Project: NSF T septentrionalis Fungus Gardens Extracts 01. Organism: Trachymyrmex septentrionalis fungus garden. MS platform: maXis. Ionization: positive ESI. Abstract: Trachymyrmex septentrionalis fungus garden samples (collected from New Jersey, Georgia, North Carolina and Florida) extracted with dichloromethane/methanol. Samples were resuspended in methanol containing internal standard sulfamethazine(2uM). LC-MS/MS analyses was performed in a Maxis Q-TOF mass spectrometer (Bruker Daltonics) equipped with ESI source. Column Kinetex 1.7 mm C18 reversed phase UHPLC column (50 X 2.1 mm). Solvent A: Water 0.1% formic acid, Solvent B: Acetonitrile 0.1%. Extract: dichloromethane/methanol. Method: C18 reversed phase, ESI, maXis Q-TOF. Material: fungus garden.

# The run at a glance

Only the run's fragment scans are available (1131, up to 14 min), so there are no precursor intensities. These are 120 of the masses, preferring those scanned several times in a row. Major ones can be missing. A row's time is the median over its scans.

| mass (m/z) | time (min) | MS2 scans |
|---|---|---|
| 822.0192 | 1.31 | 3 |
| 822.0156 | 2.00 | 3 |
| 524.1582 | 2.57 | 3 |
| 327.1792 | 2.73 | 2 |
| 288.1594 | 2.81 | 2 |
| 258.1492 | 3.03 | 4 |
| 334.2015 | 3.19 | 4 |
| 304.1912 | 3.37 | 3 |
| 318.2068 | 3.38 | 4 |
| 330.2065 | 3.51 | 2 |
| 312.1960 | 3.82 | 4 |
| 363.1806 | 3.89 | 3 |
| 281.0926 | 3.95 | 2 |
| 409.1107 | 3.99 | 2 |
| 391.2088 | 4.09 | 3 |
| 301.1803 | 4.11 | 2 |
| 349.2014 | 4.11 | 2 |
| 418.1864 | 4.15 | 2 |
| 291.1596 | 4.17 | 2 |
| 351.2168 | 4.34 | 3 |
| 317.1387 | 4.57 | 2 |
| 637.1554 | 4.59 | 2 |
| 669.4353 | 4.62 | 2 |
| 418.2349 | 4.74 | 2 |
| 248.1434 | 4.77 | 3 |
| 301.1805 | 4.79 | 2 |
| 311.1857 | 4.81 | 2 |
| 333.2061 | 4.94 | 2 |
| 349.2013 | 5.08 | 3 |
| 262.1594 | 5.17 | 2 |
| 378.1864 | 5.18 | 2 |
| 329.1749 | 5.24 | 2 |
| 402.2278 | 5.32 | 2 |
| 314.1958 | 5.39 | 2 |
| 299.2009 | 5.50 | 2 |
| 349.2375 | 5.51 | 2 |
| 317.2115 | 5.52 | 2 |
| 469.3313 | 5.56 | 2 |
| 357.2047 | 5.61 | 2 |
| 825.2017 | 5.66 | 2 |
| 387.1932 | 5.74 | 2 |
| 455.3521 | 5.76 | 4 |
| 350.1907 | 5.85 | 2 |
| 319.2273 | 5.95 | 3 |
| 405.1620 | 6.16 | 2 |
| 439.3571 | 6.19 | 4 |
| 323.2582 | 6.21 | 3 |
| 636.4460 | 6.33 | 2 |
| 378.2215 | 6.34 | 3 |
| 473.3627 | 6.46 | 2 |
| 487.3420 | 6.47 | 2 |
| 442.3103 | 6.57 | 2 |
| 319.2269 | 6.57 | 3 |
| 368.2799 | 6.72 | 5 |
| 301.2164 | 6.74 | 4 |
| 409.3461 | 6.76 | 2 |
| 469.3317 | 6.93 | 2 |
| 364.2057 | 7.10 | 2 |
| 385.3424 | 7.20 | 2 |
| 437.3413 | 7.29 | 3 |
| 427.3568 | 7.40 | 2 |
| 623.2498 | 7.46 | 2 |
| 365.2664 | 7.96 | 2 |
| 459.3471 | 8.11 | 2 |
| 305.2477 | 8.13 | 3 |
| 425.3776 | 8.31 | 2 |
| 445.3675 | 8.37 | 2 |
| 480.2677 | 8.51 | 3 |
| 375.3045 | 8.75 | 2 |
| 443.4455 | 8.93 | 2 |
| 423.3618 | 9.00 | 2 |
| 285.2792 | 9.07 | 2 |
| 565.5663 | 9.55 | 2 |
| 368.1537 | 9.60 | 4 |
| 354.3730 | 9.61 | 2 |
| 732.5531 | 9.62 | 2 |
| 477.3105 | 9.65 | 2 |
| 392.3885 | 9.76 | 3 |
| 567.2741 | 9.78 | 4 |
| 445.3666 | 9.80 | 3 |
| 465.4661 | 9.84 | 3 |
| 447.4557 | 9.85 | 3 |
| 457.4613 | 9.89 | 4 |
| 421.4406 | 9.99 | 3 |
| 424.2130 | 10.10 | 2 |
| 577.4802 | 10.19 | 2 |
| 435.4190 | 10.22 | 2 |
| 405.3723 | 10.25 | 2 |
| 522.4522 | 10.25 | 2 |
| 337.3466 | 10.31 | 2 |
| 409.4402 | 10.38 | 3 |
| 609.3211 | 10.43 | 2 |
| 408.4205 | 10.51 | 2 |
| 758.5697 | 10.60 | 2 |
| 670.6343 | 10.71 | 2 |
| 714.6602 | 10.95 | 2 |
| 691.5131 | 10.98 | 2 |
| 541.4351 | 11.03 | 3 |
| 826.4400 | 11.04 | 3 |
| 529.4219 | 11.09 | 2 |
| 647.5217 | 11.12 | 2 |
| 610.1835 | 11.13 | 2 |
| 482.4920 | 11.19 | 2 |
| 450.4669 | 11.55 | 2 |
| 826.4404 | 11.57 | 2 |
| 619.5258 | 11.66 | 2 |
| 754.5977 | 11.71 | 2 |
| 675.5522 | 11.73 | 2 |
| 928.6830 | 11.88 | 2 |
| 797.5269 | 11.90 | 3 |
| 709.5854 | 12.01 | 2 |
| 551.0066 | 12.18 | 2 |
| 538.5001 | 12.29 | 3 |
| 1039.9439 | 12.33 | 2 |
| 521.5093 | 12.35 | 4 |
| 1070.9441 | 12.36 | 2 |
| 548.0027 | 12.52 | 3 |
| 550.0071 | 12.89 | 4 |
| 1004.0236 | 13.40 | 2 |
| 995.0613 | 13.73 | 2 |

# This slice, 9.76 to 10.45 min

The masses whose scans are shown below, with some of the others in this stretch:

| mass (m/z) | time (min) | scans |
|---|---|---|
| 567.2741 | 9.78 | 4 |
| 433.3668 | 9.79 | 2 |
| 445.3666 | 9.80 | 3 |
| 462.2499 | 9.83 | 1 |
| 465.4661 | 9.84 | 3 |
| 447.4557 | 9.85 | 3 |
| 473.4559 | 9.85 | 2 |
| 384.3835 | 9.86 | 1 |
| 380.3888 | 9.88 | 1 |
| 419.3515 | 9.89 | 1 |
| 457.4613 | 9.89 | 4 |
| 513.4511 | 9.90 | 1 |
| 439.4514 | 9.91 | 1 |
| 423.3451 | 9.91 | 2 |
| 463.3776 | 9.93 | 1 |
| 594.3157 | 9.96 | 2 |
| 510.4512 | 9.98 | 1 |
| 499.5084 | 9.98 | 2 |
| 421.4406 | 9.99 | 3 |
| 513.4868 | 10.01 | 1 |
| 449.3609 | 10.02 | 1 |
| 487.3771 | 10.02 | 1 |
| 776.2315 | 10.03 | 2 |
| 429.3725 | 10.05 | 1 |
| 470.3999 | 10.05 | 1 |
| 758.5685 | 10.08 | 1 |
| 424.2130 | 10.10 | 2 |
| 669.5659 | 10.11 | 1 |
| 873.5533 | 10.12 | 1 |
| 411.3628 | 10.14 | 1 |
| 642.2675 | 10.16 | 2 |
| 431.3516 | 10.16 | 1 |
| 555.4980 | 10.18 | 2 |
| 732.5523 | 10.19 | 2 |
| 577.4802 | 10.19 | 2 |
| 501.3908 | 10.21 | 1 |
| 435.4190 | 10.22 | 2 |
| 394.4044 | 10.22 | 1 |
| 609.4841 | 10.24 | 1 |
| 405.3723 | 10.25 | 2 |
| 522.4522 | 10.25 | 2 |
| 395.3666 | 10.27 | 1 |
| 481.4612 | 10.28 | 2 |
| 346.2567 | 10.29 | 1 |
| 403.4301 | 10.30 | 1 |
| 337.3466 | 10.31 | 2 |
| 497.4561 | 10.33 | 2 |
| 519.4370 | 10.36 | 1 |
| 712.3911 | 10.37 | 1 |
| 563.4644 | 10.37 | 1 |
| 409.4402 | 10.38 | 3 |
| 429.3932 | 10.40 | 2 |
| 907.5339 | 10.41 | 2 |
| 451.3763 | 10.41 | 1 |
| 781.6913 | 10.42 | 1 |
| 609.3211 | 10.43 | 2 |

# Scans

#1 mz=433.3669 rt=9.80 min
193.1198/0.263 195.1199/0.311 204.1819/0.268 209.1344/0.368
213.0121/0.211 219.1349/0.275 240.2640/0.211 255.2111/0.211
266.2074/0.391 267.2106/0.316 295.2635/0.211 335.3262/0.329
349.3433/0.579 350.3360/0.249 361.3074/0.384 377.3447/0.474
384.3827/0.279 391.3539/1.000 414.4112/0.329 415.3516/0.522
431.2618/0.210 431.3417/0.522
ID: Best ion formula, uncertain: C28H49O3+. This scan alone may not settle the call.

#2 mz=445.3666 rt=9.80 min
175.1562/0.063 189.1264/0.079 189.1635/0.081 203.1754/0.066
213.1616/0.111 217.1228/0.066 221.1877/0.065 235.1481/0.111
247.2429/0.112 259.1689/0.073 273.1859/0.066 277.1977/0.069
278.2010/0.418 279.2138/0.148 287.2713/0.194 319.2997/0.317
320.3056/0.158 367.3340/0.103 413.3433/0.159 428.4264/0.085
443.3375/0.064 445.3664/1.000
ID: Best ion formula, uncertain: C29H49O3+. This scan alone may not settle the call.

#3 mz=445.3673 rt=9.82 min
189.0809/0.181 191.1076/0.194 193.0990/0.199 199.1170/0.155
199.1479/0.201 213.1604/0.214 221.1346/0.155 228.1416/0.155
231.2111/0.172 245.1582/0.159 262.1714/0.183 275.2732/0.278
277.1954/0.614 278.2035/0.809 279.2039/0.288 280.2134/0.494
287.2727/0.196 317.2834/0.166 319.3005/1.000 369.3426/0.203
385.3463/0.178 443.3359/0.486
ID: Likely formula C29H48O3 ([M+H]+, ion C29H49O3+).

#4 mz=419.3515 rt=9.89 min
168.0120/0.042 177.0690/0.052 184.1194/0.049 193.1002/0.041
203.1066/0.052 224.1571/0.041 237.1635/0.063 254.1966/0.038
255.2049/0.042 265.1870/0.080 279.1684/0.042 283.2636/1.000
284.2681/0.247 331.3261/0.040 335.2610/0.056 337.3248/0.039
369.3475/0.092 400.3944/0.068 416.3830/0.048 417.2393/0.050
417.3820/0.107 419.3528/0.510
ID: Composition C27H47O3+; not identified further.
Peak assignments: 419.3528 = precursor; 283.2636 = C18H35O2+; 203.1066 = C13H15O2+
Candidates for C27H46O3 [M+H]+, with the chance of each: 20,22-dihydroxycholesterol, CC(C)CCC(O)C(C)(O)C1CCC2C3CC=C4CC(O)CCC4(C)C3CCC21C, p=0.17; 7alpha,25-dihydroxycholesterol, CC(CCCC(C)(C)O)C1CCC2C3C(O)C=C4CC(O)CCC4(C)C3CCC12C, p=0.09; CC(C)CCC(O)(O)C(C)C1CCC2C3CC=C4CC(O)CCC4(C)C3CCC21C, p=0.03; something else, p=0.71

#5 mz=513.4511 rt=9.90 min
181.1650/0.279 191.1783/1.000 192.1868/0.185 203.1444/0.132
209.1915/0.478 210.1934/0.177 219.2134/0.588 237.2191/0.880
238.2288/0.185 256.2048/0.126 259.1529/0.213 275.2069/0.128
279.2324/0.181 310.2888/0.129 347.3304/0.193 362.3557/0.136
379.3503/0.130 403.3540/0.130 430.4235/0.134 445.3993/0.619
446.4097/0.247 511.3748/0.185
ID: Composition C31H61O5+; not identified further.

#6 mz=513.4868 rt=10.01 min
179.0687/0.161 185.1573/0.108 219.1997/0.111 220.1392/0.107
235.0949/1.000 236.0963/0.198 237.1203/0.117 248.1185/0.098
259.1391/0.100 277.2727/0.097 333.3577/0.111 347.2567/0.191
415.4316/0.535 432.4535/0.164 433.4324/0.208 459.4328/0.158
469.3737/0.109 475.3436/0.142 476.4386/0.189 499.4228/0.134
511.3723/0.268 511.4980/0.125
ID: Best ion formula, uncertain: C32H65O4+. Some main peaks are unassigned, so the spectrum may be mixed.

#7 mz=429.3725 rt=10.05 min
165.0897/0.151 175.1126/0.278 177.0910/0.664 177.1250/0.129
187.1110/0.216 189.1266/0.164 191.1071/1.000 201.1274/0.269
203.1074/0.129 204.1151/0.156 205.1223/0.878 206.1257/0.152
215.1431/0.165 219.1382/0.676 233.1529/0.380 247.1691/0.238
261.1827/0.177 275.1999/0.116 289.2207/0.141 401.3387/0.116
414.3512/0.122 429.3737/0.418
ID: Composition C29H49O2+; not identified further.
Peak assignments: 429.3737 = precursor; 275.1999 = C18H27O2+; 247.1691 = C16H23O2+; 233.1529 = C15H21O2+; 219.1382 = C14H19O2+; 215.1431 = C15H19O+; 205.1223 = C13H17O2+; 204.1151 = C13H16O2+•; 203.1074 = C13H15O2+; 201.1274 = C14H17O+; 191.1071 = C12H15O2+; 189.1266 = C13H17O+; 187.1110 = C13H15O+; 177.0910 = C11H13O2+; 175.1126 = C12H15O+

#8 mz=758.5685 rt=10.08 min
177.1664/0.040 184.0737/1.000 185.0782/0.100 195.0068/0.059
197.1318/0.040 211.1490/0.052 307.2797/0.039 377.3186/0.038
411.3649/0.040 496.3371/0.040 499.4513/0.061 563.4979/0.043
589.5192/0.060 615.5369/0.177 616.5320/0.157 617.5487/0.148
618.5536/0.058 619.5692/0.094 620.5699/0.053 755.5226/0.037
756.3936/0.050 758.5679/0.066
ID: Composition C42H81NO8P+; not identified further. Class: Glycerophospholipids.
Peak assignments: 758.5679 = precursor; 617.5487 = C40H73O4+; 616.5320 = C39H70NO4+; 615.5369 = C40H71O4+; 589.5192 = C38H69O4+; 499.4513 = C34H59O2+; 496.3371 = C24H51NO7P+; 184.0737 = C5H15NO4P+

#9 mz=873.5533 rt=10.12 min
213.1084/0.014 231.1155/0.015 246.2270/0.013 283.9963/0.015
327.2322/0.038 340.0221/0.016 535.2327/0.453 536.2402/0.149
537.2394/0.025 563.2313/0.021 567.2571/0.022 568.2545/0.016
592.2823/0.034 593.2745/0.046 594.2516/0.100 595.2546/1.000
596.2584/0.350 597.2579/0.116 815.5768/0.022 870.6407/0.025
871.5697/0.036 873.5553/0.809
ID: Best ion formula, uncertain: C54H73N4O6+. This scan alone may not settle the call.
Peak assignments: 873.5553 = precursor; 595.2546 = C34H35N4O6+; 593.2745 = C35H37N4O5+; 535.2327 = C32H31N4O4+

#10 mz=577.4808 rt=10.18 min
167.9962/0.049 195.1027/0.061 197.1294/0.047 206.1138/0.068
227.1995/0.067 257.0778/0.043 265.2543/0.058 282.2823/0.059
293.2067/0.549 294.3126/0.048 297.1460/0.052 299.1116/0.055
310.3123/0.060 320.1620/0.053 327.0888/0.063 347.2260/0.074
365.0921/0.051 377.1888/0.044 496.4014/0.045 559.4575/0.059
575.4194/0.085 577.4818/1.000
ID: Best ion formula, uncertain: C34H66NaO5+. This ion alone may not settle the call.

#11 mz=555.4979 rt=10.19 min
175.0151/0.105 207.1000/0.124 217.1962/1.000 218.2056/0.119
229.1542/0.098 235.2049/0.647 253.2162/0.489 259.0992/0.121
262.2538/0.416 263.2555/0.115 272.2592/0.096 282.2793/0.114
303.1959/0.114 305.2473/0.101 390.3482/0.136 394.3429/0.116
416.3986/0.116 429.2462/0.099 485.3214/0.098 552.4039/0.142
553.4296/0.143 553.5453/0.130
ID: Best ion formula, uncertain: C34H67O5+. This ion alone may not settle the call.

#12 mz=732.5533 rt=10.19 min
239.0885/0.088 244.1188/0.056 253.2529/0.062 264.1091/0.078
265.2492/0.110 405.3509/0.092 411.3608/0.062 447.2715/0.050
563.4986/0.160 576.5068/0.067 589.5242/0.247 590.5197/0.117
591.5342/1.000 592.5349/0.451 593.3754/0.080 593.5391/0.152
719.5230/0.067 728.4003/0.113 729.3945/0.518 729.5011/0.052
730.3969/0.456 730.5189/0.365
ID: Lipid: PE 35:1 (C40H78NO8P, [M+H]+). Only the total of carbons and double bonds is known.
Peak assignments: 591.5342 = C38H71O4+; 253.2529 = C17H33O+; 244.1188 = C11H18NO5+

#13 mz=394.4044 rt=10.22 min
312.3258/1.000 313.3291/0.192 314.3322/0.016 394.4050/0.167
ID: Likely formula C26H51NO ([M+H]+, ion C26H52NO+). Class: Fatty Acyls.
Peak assignments: 394.4050 = precursor; 312.3258 = C20H42NO+
Candidates for C26H51NO [M+H]+, with the chance of each: CCCCCCCCCCCCCCCCCCCC(=O)NC1CCCCC1 (in silico), p=0.17; something else, p=0.83

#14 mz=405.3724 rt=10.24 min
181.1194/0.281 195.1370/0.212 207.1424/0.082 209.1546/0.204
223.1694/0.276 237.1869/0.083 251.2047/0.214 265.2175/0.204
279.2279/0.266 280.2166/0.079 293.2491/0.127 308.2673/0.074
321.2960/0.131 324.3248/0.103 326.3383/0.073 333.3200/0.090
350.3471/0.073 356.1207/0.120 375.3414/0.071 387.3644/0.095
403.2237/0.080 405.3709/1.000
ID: Composition C27H49O2+; not identified further. This scan alone may not settle the call.

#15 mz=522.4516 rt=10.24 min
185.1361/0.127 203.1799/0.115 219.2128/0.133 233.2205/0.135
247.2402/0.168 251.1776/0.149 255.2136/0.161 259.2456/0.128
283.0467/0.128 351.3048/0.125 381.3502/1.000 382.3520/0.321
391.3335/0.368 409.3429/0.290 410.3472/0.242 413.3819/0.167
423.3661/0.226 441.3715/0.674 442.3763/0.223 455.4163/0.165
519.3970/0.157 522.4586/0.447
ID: Best ion formula, uncertain: C32H60NO4+.

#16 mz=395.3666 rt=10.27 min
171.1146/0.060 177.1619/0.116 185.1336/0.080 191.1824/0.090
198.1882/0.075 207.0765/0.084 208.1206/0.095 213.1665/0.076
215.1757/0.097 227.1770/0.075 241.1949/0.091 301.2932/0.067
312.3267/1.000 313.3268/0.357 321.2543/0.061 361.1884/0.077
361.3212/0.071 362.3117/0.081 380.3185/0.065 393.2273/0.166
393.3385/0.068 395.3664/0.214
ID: Best ion formula, uncertain: C29H47+. This scan alone may not settle the call. Some main peaks are unassigned, so the spectrum may be mixed.

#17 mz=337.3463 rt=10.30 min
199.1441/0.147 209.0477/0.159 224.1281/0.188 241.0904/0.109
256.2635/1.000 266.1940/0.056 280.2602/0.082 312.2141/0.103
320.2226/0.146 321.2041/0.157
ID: Best ion formula, uncertain: C23H45O+. This ion alone may not settle the call. Some main peaks are unassigned, so the spectrum may be mixed.

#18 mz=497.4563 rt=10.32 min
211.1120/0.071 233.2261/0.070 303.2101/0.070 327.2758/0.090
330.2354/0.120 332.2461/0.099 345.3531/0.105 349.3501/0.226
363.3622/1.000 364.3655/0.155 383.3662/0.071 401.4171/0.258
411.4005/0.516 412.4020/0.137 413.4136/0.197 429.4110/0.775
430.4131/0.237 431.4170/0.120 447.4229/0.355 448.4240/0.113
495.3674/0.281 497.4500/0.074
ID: Best ion formula, uncertain: C31H61O4+.

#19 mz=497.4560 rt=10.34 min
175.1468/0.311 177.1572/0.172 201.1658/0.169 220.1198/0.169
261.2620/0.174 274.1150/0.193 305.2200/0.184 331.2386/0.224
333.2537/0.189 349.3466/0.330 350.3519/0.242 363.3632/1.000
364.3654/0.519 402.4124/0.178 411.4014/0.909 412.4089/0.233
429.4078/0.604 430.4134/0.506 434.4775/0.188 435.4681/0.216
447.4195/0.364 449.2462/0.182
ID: Best ion formula, uncertain: C31H61O4+.

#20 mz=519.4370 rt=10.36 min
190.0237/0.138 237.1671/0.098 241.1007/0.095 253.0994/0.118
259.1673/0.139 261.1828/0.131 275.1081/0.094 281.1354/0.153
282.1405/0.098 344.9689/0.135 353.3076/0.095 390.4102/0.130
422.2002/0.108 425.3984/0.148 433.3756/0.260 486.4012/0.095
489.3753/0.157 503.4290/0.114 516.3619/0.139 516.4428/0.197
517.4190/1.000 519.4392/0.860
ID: Best ion formula, uncertain: C31H60NaO4+. This ion alone may not settle the call.

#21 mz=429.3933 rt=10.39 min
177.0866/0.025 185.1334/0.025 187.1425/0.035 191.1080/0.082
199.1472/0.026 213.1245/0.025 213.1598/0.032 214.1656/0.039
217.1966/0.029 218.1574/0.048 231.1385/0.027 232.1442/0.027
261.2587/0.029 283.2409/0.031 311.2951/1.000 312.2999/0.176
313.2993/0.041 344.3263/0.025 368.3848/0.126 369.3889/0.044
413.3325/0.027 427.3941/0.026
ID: Composition C26H53O4+; not identified further.
Peak assignments: 311.2951 = C20H39O2+

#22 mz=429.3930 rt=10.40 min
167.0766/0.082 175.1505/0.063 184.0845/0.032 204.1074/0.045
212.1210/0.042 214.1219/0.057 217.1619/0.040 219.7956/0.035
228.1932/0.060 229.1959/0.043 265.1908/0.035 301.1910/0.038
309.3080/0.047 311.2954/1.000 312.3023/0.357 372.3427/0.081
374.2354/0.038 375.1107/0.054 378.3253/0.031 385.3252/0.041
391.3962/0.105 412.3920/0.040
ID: Best ion formula, uncertain: C26H53O4+.
Peak assignments: 311.2954 = C20H39O2+; 229.1959 = C17H25+

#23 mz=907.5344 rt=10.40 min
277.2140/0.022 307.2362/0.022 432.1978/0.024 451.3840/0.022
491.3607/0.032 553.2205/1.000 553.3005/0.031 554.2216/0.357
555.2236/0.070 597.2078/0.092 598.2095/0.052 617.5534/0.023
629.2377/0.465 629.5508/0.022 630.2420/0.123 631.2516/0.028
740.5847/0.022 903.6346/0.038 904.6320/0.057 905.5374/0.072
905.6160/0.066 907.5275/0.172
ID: Best ion formula, uncertain: C55H72N4NaO6+. Class: Tetrapyrroles and derivatives.
Peak assignments: 907.5275 = precursor; 597.2078 = C34H30N4NaO5+
Candidates for C55H72N4O6 [M+Na]+, with the chance of each: Pheophytin-b, C=Cc1c(C)c2cc3nc(c4c5[nH]c(cc6nc(cc1[nH]2)C(C=O)=C6CC)c(C)c5C(=O)C4C(=O)OC)C(CCC(=O)OCC=C(C)CCCC(C)CCCC(C)CCCC(C)C)C3C, p=0.23; C=CC1=C(C)C2=NC1=CC1=NC(=CC3=NC4=C(C5=NC(=C2)C(C)C5CC(O)C(=O)OCC=C(C)CCCC(C)CCCC(C)CCCC(C)C)C(C(=O)OC)C(=O)C4=C3C)C(CC)=C1C, p=0.04; something else, p=0.73

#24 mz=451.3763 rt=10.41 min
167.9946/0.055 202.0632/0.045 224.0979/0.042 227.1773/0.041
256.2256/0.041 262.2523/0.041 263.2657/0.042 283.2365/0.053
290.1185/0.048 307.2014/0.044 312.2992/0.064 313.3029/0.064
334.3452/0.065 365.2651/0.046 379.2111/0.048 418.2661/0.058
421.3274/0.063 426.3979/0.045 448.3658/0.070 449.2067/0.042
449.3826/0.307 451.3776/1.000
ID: Best ion formula, uncertain: C26H52NaO4+. This ion alone may not settle the call.

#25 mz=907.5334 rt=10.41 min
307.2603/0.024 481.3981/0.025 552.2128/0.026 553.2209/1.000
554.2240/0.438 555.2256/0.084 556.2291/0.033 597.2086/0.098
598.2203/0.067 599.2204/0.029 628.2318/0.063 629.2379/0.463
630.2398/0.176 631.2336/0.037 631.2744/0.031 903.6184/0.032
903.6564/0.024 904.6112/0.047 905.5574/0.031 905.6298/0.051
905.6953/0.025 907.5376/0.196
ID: Best ion formula, uncertain: C55H72N4NaO6+.
Peak assignments: 907.5376 = precursor; 597.2086 = C34H30N4NaO5+
Candidates for C55H72N4O6 [M+Na]+, with the chance of each: Pheophytin-b, C=Cc1c(C)c2cc3nc(c4c5[nH]c(cc6nc(cc1[nH]2)C(C=O)=C6CC)c(C)c5C(=O)C4C(=O)OC)C(CCC(=O)OCC=C(C)CCCC(C)CCCC(C)CCCC(C)C)C3C, p=0.12; something else, p=0.88

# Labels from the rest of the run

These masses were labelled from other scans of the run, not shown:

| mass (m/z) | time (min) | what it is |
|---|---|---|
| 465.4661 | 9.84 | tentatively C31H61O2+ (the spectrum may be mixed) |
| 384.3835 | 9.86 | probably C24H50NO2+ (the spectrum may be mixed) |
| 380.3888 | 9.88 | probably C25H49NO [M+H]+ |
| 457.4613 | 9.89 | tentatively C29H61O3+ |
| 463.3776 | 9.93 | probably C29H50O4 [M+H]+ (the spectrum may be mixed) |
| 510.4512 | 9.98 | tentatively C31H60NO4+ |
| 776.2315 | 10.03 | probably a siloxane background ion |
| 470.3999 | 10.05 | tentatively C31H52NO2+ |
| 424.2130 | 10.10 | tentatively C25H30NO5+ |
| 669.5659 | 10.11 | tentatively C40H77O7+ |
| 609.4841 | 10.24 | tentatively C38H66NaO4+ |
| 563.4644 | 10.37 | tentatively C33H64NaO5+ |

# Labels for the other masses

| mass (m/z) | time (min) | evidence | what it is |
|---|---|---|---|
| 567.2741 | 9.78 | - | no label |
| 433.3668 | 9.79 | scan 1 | tentatively C28H49O3+ |
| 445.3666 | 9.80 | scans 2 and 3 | probably C29H48O3 [M+H]+ |
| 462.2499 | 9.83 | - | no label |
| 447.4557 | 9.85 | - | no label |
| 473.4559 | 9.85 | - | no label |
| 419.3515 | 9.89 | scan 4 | C27H47O3+ |
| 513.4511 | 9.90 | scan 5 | probably C31H61O5+ |
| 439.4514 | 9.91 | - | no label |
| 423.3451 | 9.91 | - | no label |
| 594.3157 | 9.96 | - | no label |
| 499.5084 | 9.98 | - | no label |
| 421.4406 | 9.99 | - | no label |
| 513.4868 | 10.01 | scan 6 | tentatively C32H65O4+ (the spectrum may be mixed) |
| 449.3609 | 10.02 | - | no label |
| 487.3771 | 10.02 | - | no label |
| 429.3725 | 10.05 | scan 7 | C29H49O2+ |
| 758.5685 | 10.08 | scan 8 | C42H81NO8P+ |
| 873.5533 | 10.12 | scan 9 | tentatively C54H73N4O6+ |
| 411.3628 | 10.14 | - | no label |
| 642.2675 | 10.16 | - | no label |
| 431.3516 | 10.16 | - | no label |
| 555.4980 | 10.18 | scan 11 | tentatively C34H67O5+ |
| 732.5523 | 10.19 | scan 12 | PE 35:1, C40H78NO8P [M+H]+ |
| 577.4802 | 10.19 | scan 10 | tentatively C34H66NaO5+ |
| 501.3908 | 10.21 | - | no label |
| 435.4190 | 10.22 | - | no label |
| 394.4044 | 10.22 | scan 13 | probably C26H51NO [M+H]+ |
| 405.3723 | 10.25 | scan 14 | probably C27H49O2+ |
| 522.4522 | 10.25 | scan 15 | tentatively C32H60NO4+ |
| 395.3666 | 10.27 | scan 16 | tentatively C29H47+ (the spectrum may be mixed) |
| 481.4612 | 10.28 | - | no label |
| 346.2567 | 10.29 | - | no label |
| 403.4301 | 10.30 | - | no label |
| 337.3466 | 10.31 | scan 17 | tentatively C23H45O+ (the spectrum may be mixed) |
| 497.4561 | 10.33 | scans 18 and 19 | tentatively C31H61O4+ |
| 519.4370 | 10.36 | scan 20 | tentatively C31H60NaO4+ |
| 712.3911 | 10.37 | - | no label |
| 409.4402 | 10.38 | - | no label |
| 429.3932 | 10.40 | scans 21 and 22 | C26H53O4+ |
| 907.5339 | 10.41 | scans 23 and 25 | tentatively C55H72N4NaO6+ |
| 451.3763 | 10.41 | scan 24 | tentatively C26H52NaO4+ |
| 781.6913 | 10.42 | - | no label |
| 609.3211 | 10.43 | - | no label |